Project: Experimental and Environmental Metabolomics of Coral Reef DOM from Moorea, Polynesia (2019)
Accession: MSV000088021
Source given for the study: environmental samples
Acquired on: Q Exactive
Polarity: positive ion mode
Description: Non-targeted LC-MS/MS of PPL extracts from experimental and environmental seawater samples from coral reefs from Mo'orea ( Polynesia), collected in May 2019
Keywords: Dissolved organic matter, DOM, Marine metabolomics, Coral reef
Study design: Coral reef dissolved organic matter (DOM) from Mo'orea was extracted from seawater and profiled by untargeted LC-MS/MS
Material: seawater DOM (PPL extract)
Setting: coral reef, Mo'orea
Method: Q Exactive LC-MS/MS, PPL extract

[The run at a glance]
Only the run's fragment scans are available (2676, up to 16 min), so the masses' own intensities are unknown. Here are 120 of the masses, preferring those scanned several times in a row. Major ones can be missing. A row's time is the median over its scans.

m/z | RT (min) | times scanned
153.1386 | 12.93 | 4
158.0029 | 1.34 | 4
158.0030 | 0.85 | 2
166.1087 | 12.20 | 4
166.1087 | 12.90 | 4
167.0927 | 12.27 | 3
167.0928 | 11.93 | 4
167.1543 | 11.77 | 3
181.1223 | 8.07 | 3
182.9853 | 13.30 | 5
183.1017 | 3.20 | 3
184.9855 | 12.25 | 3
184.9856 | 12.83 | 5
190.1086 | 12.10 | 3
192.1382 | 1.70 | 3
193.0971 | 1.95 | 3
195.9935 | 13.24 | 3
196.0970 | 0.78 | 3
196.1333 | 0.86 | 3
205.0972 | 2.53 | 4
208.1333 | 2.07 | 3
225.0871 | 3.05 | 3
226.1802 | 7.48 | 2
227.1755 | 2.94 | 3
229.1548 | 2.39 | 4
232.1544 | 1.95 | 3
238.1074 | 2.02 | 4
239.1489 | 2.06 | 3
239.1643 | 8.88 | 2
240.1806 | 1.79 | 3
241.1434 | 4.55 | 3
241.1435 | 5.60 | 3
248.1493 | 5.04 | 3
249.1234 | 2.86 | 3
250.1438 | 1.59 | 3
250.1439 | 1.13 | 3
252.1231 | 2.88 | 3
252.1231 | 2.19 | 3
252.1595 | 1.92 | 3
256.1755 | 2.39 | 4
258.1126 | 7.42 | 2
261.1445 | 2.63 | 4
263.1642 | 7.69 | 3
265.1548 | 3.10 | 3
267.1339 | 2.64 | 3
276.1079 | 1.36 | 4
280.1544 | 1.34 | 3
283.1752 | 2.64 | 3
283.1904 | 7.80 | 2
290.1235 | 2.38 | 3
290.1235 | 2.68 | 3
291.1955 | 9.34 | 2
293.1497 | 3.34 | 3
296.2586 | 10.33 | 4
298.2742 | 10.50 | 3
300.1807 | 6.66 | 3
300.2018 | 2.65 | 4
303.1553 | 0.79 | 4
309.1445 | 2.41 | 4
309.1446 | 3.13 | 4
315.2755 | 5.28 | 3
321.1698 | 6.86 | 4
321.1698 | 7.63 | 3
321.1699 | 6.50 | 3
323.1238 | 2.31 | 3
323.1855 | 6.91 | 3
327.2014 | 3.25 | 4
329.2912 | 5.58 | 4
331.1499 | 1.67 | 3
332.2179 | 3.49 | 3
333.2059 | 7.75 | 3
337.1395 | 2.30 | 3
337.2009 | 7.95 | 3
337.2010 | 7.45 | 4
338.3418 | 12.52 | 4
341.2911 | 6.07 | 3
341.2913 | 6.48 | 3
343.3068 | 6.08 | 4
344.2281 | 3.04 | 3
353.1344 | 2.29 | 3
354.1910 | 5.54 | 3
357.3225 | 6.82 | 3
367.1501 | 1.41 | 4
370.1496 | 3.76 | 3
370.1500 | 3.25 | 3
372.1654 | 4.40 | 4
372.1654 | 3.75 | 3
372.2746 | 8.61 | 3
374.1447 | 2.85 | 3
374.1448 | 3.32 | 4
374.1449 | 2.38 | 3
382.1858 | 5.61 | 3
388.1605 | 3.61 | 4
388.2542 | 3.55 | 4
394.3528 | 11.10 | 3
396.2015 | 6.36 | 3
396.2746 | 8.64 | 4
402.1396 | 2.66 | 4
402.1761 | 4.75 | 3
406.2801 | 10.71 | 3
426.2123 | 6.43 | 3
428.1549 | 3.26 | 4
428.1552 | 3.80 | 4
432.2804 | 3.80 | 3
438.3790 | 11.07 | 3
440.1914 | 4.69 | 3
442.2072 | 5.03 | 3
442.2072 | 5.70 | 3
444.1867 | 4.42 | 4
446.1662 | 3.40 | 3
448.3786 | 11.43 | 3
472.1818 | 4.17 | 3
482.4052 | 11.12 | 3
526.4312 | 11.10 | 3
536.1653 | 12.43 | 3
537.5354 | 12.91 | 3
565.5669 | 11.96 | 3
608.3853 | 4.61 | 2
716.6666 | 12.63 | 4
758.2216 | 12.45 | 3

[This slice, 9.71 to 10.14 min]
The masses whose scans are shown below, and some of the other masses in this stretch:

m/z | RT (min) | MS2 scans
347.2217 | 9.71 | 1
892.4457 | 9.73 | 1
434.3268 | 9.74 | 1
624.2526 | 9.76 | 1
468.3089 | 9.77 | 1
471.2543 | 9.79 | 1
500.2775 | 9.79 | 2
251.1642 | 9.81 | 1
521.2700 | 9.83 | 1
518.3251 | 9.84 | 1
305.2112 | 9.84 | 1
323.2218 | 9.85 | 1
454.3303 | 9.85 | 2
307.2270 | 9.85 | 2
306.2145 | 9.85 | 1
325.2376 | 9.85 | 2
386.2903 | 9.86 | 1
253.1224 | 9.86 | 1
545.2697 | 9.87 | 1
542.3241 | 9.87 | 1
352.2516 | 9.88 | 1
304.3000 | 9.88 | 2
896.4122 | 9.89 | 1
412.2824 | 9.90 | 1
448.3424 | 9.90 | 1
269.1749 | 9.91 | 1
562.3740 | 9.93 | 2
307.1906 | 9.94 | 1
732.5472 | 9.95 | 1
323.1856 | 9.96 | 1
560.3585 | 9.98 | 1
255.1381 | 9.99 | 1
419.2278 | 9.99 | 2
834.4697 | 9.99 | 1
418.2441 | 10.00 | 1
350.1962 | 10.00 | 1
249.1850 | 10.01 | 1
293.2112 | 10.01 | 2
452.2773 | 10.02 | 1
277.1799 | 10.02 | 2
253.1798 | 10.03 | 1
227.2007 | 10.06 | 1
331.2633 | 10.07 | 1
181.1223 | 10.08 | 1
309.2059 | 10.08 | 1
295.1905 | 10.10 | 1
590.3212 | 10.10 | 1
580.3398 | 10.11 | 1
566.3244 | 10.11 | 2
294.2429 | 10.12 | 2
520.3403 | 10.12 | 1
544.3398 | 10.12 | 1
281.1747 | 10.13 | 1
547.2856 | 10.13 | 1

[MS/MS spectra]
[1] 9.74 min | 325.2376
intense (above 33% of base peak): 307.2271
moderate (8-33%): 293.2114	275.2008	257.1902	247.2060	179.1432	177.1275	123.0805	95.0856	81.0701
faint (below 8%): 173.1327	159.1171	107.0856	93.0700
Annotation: Likely formula C19H32O4 ([M+H]+, ion C19H33O4+).
Assigned peaks: 81.0701 = C6H9+; 93.0700 = C7H9+; 95.0856 = C7H11+; 107.0856 = C8H11+; 123.0805 = C8H11O+; 159.1171 = C12H15+; 173.1327 = C13H17+; 177.1275 = C12H17O+; 179.1432 = C12H19O+; 247.2060 = C17H27O+ (C2H6O3 lost); 257.1902 = C18H25O+; 275.2008 = C18H27O2+; 293.2114 = C18H29O3+ (CH4O lost); 307.2271 = C19H31O3+ (H2O lost)

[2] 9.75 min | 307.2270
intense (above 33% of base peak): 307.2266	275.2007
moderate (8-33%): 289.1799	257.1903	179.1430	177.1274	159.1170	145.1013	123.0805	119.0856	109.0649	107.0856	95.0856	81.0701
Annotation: Elutes with scan 1, and together they fit one molecule, C19H32O4, as [M+H]+ there and [M+H-H2O]+ here. The ion is then C19H31O3+.
Assigned peaks: 81.0701 = C6H9+; 95.0856 = C7H11+; 107.0856 = C8H11+; 109.0649 = C7H9O+; 119.0856 = C9H11+; 123.0805 = C8H11O+; 145.1013 = C11H13+; 159.1170 = C12H15+; 177.1274 = C12H17O+; 179.1430 = C12H19O+; 257.1903 = C18H25O+; 275.2007 = C18H27O2+ (CH4O lost); 307.2266 = C19H31O3+ precursor

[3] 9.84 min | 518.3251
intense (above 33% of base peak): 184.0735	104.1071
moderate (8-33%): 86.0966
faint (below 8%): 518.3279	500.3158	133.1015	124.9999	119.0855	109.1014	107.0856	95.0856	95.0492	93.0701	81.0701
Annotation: LPC 18:3, C26H48NO7P, [M+H]+; lysophosphatidylcholine by its class-specific fragments.
Assigned peaks: 86.0966 = C5H12N+; 104.1071 = C5H14NO+; 124.9999 = C2H6O4P+; 184.0735 = C5H15NO4P+; 518.3279 = C26H49NO7P+ precursor

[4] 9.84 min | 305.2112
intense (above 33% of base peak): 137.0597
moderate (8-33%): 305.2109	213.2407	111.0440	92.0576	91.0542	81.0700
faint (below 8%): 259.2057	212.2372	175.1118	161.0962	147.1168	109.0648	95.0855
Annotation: Composition C19H29O3+; not identified further.
Assigned peaks: 81.0700 = C6H9+; 91.0542 = C7H7+; 95.0855 = C7H11+; 109.0648 = C7H9O+; 111.0440 = C6H7O2+; 137.0597 = C8H9O2+; 147.1168 = C11H15+; 161.0962 = C11H13O+; 175.1118 = C12H15O+; 259.2057 = C18H27O+ (CH2O2 lost); 305.2109 = C19H29O3+ precursor

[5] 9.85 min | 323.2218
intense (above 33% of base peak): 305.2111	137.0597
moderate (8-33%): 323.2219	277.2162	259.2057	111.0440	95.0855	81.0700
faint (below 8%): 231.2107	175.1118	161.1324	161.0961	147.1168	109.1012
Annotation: Composition C19H31O4+; not identified further.
Assigned peaks: 81.0700 = C6H9+; 95.0855 = C7H11+; 109.1012 = C8H13+; 111.0440 = C6H7O2+; 137.0597 = C8H9O2+; 147.1168 = C11H15+; 161.0961 = C11H13O+; 161.1324 = C12H17+; 175.1118 = C12H15O+; 231.2107 = C17H27+ (C2H4O4 lost); 259.2057 = C18H27O+ (CH2O2 + H2O lost); 277.2162 = C18H29O2+ (CH2O2 lost); 305.2111 = C19H29O3+ (H2O lost); 323.2219 = C19H31O4+ precursor

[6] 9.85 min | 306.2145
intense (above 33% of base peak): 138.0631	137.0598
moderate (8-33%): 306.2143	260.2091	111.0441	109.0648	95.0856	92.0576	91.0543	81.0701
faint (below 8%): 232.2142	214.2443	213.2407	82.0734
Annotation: Losses from the precursor: CH2O2 to 260.2091. Small ions: 111.0441 C6H7O2+, 109.0648 C7H9O+, 95.0856 C7H11+, 91.0543 C7H7+, 81.0701 C6H9+.

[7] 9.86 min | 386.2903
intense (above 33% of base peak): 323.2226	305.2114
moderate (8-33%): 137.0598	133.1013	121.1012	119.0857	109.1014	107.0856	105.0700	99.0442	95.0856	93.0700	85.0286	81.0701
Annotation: Composition C21H40NO5+; not identified further.
Assigned peaks: 81.0701 = C6H9+; 85.0286 = C4H5O2+; 93.0700 = C7H9+; 95.0856 = C7H11+; 99.0442 = C5H7O2+; 105.0700 = C8H9+; 107.0856 = C8H11+; 109.1014 = C8H13+; 119.0857 = C9H11+; 121.1012 = C9H13+; 133.1013 = C10H13+; 137.0598 = C8H9O2+; 305.2114 = C19H29O3+; 323.2226 = C19H31O4+

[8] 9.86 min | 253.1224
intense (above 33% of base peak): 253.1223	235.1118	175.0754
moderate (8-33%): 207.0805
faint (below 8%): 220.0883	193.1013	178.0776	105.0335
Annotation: Likely formula C17H16O2 ([M+H]+, ion C17H17O2+).
Assigned peaks: 105.0335 = C7H5O+; 175.0754 = C11H11O2+ (C6H6 lost); 207.0805 = C15H11O+ (C2H6O lost); 235.1118 = C17H15O+ (H2O lost); 253.1223 = C17H17O2+ precursor

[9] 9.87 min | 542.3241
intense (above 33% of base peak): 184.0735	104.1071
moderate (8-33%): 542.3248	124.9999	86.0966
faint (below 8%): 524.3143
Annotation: [M+H]+ of LPC 20:5, C28H48NO7P (rule-based lipid annotation).
Assigned peaks: 86.0966 = C5H12N+; 104.1071 = C5H14NO+; 124.9999 = C2H6O4P+; 184.0735 = C5H15NO4P+; 524.3143 = C28H47NO6P+ (H2O lost); 542.3248 = C28H49NO7P+ precursor

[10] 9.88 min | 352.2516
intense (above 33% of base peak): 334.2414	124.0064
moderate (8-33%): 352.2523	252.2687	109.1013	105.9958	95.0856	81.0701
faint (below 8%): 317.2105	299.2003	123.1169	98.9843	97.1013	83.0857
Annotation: Likely formula C17H37NO4S ([M+H]+, ion C17H38NO4S+). Likely class: Organic sulfonic acids and derivatives.
Assigned peaks: 81.0701 = C6H9+; 83.0857 = C6H11+; 95.0856 = C7H11+; 97.1013 = C7H13+; 105.9958 = C2H4NO2S+; 109.1013 = C8H13+; 123.1169 = C9H15+; 124.0064 = C2H6NO3S+; 252.2687 = C17H34N+; 334.2414 = C17H36NO3S+ (H2O lost); 352.2523 = C17H38NO4S+ precursor

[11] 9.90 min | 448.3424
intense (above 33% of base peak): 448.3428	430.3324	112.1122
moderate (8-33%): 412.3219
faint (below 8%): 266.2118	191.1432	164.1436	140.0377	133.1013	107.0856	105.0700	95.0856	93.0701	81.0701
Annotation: Composition C27H46NO4+; not identified further.
Assigned peaks: 95.0856 = C7H11+; 107.0856 = C8H11+; 112.1122 = C7H14N+; 412.3219 = C27H42NO2+ (2 H2O lost); 430.3324 = C27H44NO3+ (H2O lost); 448.3428 = C27H46NO4+ precursor

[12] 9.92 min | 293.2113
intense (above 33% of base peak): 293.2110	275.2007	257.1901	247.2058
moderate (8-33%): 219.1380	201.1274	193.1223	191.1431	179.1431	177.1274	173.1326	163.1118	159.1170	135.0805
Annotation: Likely formula C18H28O3 ([M+H]+, ion C18H29O3+).
Possible structures for C18H28O3 [M+H]+ (probability): 10-OPDA, CCC=CCC1C=CC(=O)C1CCCCCCCC(=O)O: 0.05; 8-[3-oxo-2-[(E)-pent-2-enyl]cyclopenten-1-yl]octanoic acid, CCC=CCC1=C(CCCCCCCC(=O)O)CCC1=O: 0.05; none of these: 0.90
Assigned peaks: 135.0805 = C9H11O+; 159.1170 = C12H15+; 163.1118 = C11H15O+; 173.1326 = C13H17+; 177.1274 = C12H17O+; 179.1431 = C12H19O+; 191.1431 = C13H19O+; 193.1223 = C12H17O2+; 219.1380 = C14H19O2+ (C4H10O lost); 247.2058 = C17H27O+ (CH2O2 lost); 257.1901 = C18H25O+ (2 H2O lost); 275.2007 = C18H27O2+ (H2O lost); 293.2110 = C18H29O3+ precursor

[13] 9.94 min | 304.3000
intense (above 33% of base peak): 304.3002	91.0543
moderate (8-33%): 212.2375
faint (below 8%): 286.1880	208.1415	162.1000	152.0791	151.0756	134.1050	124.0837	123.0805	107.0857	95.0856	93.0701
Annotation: Benzododecinium, CCCCCCCCCCCC[N+](C)(C)Cc1ccccc1 or a close isomer (C21H38N, [M]+). Likely class: Benzene and substituted derivatives.
Assigned peaks: 91.0543 = C7H7+; 95.0856 = C7H11+; 212.2375 = C14H30N+ (C7H8 lost); 304.3002 = C21H38N+ precursor

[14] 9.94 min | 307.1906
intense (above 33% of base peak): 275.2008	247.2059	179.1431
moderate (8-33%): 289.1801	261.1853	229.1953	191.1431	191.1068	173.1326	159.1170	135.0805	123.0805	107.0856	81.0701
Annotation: Composition C18H27O4+; not identified further.
Assigned peaks: 81.0701 = C6H9+; 107.0856 = C8H11+; 123.0805 = C8H11O+; 135.0805 = C9H11O+; 159.1170 = C12H15+; 173.1326 = C13H17+; 179.1431 = C12H19O+; 191.1068 = C12H15O2+; 191.1431 = C13H19O+; 229.1953 = C17H25+ (CH2O4 lost); 261.1853 = C17H25O2+ (CH2O2 lost); 289.1801 = C18H25O3+ (H2O lost)

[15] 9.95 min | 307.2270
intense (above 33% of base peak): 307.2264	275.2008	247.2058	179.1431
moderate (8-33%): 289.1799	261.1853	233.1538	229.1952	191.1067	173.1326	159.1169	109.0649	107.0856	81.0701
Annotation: This mass peaks at the same time as that of scan 1, and together they fit one molecule, C19H32O4, as [M+H]+ there and [M+H-H2O]+ here. The ion is then C19H31O3+.
Assigned peaks: 81.0701 = C6H9+; 107.0856 = C8H11+; 109.0649 = C7H9O+; 159.1169 = C12H15+; 173.1326 = C13H17+; 179.1431 = C12H19O+; 191.1067 = C12H15O2+; 229.1952 = C17H25+ (C2H6O3 lost); 233.1538 = C15H21O2+ (C4H10O lost); 247.2058 = C17H27O+ (C2H4O2 lost); 261.1853 = C17H25O2+ (C2H6O lost); 275.2008 = C18H27O2+ (CH4O lost); 307.2264 = C19H31O3+ precursor

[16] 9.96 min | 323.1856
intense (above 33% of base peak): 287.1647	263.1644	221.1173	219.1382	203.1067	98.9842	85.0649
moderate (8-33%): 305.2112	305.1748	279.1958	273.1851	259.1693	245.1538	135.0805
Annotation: Composition C18H27O5+; not identified further.
Assigned peaks: 85.0649 = C5H9O+; 135.0805 = C9H11O+; 203.1067 = C13H15O2+; 219.1382 = C14H19O2+; 221.1173 = C13H17O3+; 245.1538 = C16H21O2+ (C2H6O3 lost); 259.1693 = C17H23O2+ (CH2O2 + H2O lost); 263.1644 = C16H23O3+ (C2H4O2 lost); 279.1958 = C17H27O3+ (CO2 lost); 287.1647 = C18H23O3+ (2 H2O lost); 305.1748 = C18H25O4+ (H2O lost)

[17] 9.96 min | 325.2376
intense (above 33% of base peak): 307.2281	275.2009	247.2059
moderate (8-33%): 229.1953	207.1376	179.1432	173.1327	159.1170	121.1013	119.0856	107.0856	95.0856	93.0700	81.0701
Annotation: Likely formula C19H32O4 ([M+H]+, ion C19H33O4+).
Assigned peaks: 81.0701 = C6H9+; 93.0700 = C7H9+; 95.0856 = C7H11+; 107.0856 = C8H11+; 119.0856 = C9H11+; 121.1013 = C9H13+; 159.1170 = C12H15+; 173.1327 = C13H17+; 179.1432 = C12H19O+; 207.1376 = C13H19O2+; 229.1953 = C17H25+; 247.2059 = C17H27O+ (C2H6O3 lost); 275.2009 = C18H27O2+

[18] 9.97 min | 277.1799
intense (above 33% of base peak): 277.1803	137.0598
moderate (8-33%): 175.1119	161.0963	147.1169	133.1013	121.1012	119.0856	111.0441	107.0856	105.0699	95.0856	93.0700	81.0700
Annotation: Composition C17H25O3+; not identified further.
Assigned peaks: 81.0700 = C6H9+; 93.0700 = C7H9+; 95.0856 = C7H11+; 105.0699 = C8H9+; 107.0856 = C8H11+; 111.0441 = C6H7O2+; 119.0856 = C9H11+; 121.1012 = C9H13+; 133.1013 = C10H13+; 137.0598 = C8H9O2+; 147.1169 = C11H15+; 161.0963 = C11H13O+; 175.1119 = C12H15O+; 277.1803 = C17H25O3+ precursor

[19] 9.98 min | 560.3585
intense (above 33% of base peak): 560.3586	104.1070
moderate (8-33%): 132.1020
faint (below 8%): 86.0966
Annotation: Level 4: C32H50NO7+.
Assigned peaks: 104.1070 = C5H14NO+; 132.1020 = C6H14NO2+; 560.3586 = C32H50NO7+ precursor

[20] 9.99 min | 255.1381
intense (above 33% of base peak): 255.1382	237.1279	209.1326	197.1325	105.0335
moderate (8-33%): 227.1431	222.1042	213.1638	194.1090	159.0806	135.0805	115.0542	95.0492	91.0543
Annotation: Composition C17H19O2+; not identified further.
Assigned peaks: 91.0543 = C7H7+; 95.0492 = C6H7O+; 105.0335 = C7H5O+; 115.0542 = C9H7+; 135.0805 = C9H11O+; 159.0806 = C11H11O+ (C6H8O lost); 194.1090 = C15H14+•; 197.1325 = C15H17+ (C2H2O2 lost); 209.1326 = C16H17+ (CH2O2 lost); 222.1042 = C16H14O+•; 227.1431 = C16H19O+ (CO lost); 237.1279 = C17H17O+ (H2O lost); 255.1382 = C17H19O2+ precursor

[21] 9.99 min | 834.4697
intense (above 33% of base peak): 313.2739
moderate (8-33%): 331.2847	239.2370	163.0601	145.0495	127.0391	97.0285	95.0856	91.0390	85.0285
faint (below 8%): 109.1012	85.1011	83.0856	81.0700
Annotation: Likely formula C37H68O19 ([M+NH4]+, ion C37H72NO19+).
Assigned peaks: 81.0700 = C6H9+; 83.0856 = C6H11+; 85.0285 = C4H5O2+; 85.1011 = C6H13+; 91.0390 = C3H7O3+; 95.0856 = C7H11+; 97.0285 = C5H5O2+; 109.1012 = C8H13+; 127.0391 = C6H7O3+; 145.0495 = C6H9O4+; 163.0601 = C6H11O5+; 239.2370 = C16H31O+; 313.2739 = C19H37O3+; 331.2847 = C19H39O4+

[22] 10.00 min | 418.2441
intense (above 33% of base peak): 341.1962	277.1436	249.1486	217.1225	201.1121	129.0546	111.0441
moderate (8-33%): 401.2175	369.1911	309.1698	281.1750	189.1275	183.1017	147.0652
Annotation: Composition C20H36NO8+; not identified further.
Assigned peaks: 111.0441 = C6H7O2+; 129.0546 = C6H9O3+; 147.0652 = C6H11O4+; 183.1017 = C10H15O3+; 189.1275 = C13H17O+; 201.1121 = C10H17O4+; 217.1225 = C14H17O2+; 281.1750 = C16H25O4+; 309.1698 = C17H25O5+; 341.1962 = C18H29O6+ (C2H7NO2 lost); 369.1911 = C19H29O7+; 401.2175 = C20H33O8+ (NH3 lost)

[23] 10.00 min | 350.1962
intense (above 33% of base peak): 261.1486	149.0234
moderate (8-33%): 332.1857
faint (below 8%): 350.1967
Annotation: Likely formula C19H27NO5 ([M+H]+, ion C19H28NO5+).
Assigned peaks: 149.0234 = C8H5O3+; 261.1486 = C16H21O3+ (C3H7NO2 lost); 332.1857 = C19H26NO4+ (H2O lost); 350.1967 = C19H28NO5+ precursor

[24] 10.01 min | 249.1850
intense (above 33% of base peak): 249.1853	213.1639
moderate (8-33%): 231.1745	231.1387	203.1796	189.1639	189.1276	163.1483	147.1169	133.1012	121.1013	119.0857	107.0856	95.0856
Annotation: Composition C16H25O2+; not identified further.
Assigned peaks: 95.0856 = C7H11+; 107.0856 = C8H11+; 119.0857 = C9H11+; 121.1013 = C9H13+; 133.1012 = C10H13+; 147.1169 = C11H15+; 163.1483 = C12H19+ (C4H6O2 lost); 189.1276 = C13H17O+ (C3H8O lost); 189.1639 = C14H21+ (C2H4O2 lost); 203.1796 = C15H23+ (CH2O2 lost); 213.1639 = C16H21+ (2 H2O lost); 231.1745 = C16H23O+ (H2O lost); 249.1853 = C16H25O2+ precursor

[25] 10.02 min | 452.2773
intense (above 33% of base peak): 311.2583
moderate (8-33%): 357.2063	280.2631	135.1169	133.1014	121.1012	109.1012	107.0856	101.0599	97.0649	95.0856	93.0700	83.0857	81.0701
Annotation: Fragments are those of a lysophosphatidylethanolamine. Mass fits LPE 16:1, C21H42NO7P, as [M+H]+.
Assigned peaks: 81.0701 = C6H9+; 83.0857 = C6H11+; 93.0700 = C7H9+; 95.0856 = C7H11+; 97.0649 = C6H9O+; 101.0599 = C5H9O2+; 107.0856 = C8H11+; 109.1012 = C8H13+; 121.1012 = C9H13+; 133.1014 = C10H13+; 135.1169 = C10H15+; 280.2631 = C18H34NO+; 311.2583 = C19H35O3+; 357.2063 = C18H32NO4P+•

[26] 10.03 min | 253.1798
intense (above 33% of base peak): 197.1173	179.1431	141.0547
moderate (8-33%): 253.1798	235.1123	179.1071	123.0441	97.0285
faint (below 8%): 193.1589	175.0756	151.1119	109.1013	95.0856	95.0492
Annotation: Likely formula C15H24O3 ([M+H]+, ion C15H25O3+).
Assigned peaks: 95.0492 = C6H7O+; 97.0285 = C5H5O2+; 123.0441 = C7H7O2+; 141.0547 = C7H9O3+; 151.1119 = C10H15O+; 179.1071 = C11H15O2+ (C4H10O lost); 179.1431 = C12H19O+ (C3H6O2 lost); 193.1589 = C13H21O+ (C2H4O2 lost); 197.1173 = C11H17O3+ (C4H8 lost); 253.1798 = C15H25O3+ precursor

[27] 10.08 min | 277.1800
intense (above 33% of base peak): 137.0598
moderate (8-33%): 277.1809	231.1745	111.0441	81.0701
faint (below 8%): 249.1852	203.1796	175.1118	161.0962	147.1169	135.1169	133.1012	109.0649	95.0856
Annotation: Composition C17H25O3+; not identified further.
Assigned peaks: 81.0701 = C6H9+; 95.0856 = C7H11+; 109.0649 = C7H9O+; 111.0441 = C6H7O2+; 135.1169 = C10H15+; 137.0598 = C8H9O2+; 147.1169 = C11H15+; 161.0962 = C11H13O+; 175.1118 = C12H15O+; 203.1796 = C15H23+ (C2H2O3 lost); 231.1745 = C16H23O+ (CH2O2 lost); 249.1852 = C16H25O2+ (CO lost); 277.1809 = C17H25O3+ precursor

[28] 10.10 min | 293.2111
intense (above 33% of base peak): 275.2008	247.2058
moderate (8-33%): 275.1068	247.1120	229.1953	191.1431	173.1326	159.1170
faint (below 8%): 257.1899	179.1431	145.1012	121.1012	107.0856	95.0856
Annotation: Likely formula C18H28O3 ([M+H]+, ion C18H29O3+).
Assigned peaks: 95.0856 = C7H11+; 107.0856 = C8H11+; 121.1012 = C9H13+; 145.1012 = C11H13+; 159.1170 = C12H15+; 173.1326 = C13H17+; 179.1431 = C12H19O+; 191.1431 = C13H19O+; 229.1953 = C17H25+ (CH2O2 + H2O lost); 247.2058 = C17H27O+ (CH2O2 lost); 257.1899 = C18H25O+ (2 H2O lost); 275.2008 = C18H27O2+ (H2O lost)

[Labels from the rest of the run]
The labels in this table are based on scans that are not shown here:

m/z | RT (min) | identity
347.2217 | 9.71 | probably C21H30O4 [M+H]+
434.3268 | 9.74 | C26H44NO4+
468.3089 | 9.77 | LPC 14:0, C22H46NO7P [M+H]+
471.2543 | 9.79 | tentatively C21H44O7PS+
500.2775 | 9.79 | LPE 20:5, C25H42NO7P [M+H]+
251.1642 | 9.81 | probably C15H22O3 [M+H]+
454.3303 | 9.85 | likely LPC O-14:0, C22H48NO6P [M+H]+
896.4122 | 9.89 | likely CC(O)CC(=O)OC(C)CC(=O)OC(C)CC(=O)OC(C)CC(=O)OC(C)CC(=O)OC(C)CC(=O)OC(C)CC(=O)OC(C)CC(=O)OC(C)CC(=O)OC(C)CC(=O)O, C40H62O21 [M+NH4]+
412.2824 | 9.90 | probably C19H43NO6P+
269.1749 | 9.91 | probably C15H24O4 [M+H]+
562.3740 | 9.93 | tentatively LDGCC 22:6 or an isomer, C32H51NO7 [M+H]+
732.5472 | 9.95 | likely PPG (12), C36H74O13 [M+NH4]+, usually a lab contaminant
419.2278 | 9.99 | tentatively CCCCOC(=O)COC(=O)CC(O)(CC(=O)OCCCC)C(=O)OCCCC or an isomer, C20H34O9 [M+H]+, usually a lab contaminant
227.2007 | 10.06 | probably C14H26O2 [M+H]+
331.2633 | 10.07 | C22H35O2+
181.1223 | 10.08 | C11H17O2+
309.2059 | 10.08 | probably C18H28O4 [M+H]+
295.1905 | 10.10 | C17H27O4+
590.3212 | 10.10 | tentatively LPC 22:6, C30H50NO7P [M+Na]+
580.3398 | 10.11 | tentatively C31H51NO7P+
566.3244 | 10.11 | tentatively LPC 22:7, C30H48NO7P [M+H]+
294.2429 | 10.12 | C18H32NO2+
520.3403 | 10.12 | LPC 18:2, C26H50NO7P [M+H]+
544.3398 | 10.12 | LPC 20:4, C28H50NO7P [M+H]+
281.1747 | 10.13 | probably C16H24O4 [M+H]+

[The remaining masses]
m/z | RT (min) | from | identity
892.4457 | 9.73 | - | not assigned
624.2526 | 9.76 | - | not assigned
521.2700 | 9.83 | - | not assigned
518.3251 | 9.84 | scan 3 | LPC 18:3, C26H48NO7P [M+H]+
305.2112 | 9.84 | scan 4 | C19H29O3+
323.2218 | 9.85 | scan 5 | C19H31O4+
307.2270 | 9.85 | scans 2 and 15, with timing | probably [M+H-H2O]+ of the molecule that gives 325.2376 (C19H32O4)
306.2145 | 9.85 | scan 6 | not assigned
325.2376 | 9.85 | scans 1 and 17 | probably C19H32O4 [M+H]+
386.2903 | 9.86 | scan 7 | C21H40NO5+
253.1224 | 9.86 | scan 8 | probably C17H16O2 [M+H]+
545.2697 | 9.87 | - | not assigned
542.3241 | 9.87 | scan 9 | LPC 20:5, C28H48NO7P [M+H]+
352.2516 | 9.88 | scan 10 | probably C17H37NO4S [M+H]+
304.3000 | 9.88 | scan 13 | Benzododecinium or an isomer, C21H38N [M]+, usually a lab contaminant
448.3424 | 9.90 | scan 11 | C27H46NO4+
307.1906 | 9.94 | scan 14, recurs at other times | C18H27O4+ (perhaps background, or a peak's tail)
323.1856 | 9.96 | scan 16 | C18H27O5+
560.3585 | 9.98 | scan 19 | C32H50NO7+
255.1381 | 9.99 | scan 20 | C17H19O2+
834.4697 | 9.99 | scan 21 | probably C37H68O19 [M+NH4]+
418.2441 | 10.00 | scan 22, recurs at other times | C20H36NO8+ (perhaps background, or a peak's tail)
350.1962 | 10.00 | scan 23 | probably C19H27NO5 [M+H]+
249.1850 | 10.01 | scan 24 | C16H25O2+
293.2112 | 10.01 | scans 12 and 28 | probably C18H28O3 [M+H]+
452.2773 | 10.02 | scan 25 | LPE 16:1, C21H42NO7P [M+H]+
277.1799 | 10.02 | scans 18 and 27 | C17H25O3+
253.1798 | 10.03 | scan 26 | probably C15H24O3 [M+H]+
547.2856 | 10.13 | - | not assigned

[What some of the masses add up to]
- At 9.85 min, 2 masses probably come from one molecule, C19H32O4: 325.2376 [M+H]+ and 307.2270 [M+H-H2O]+.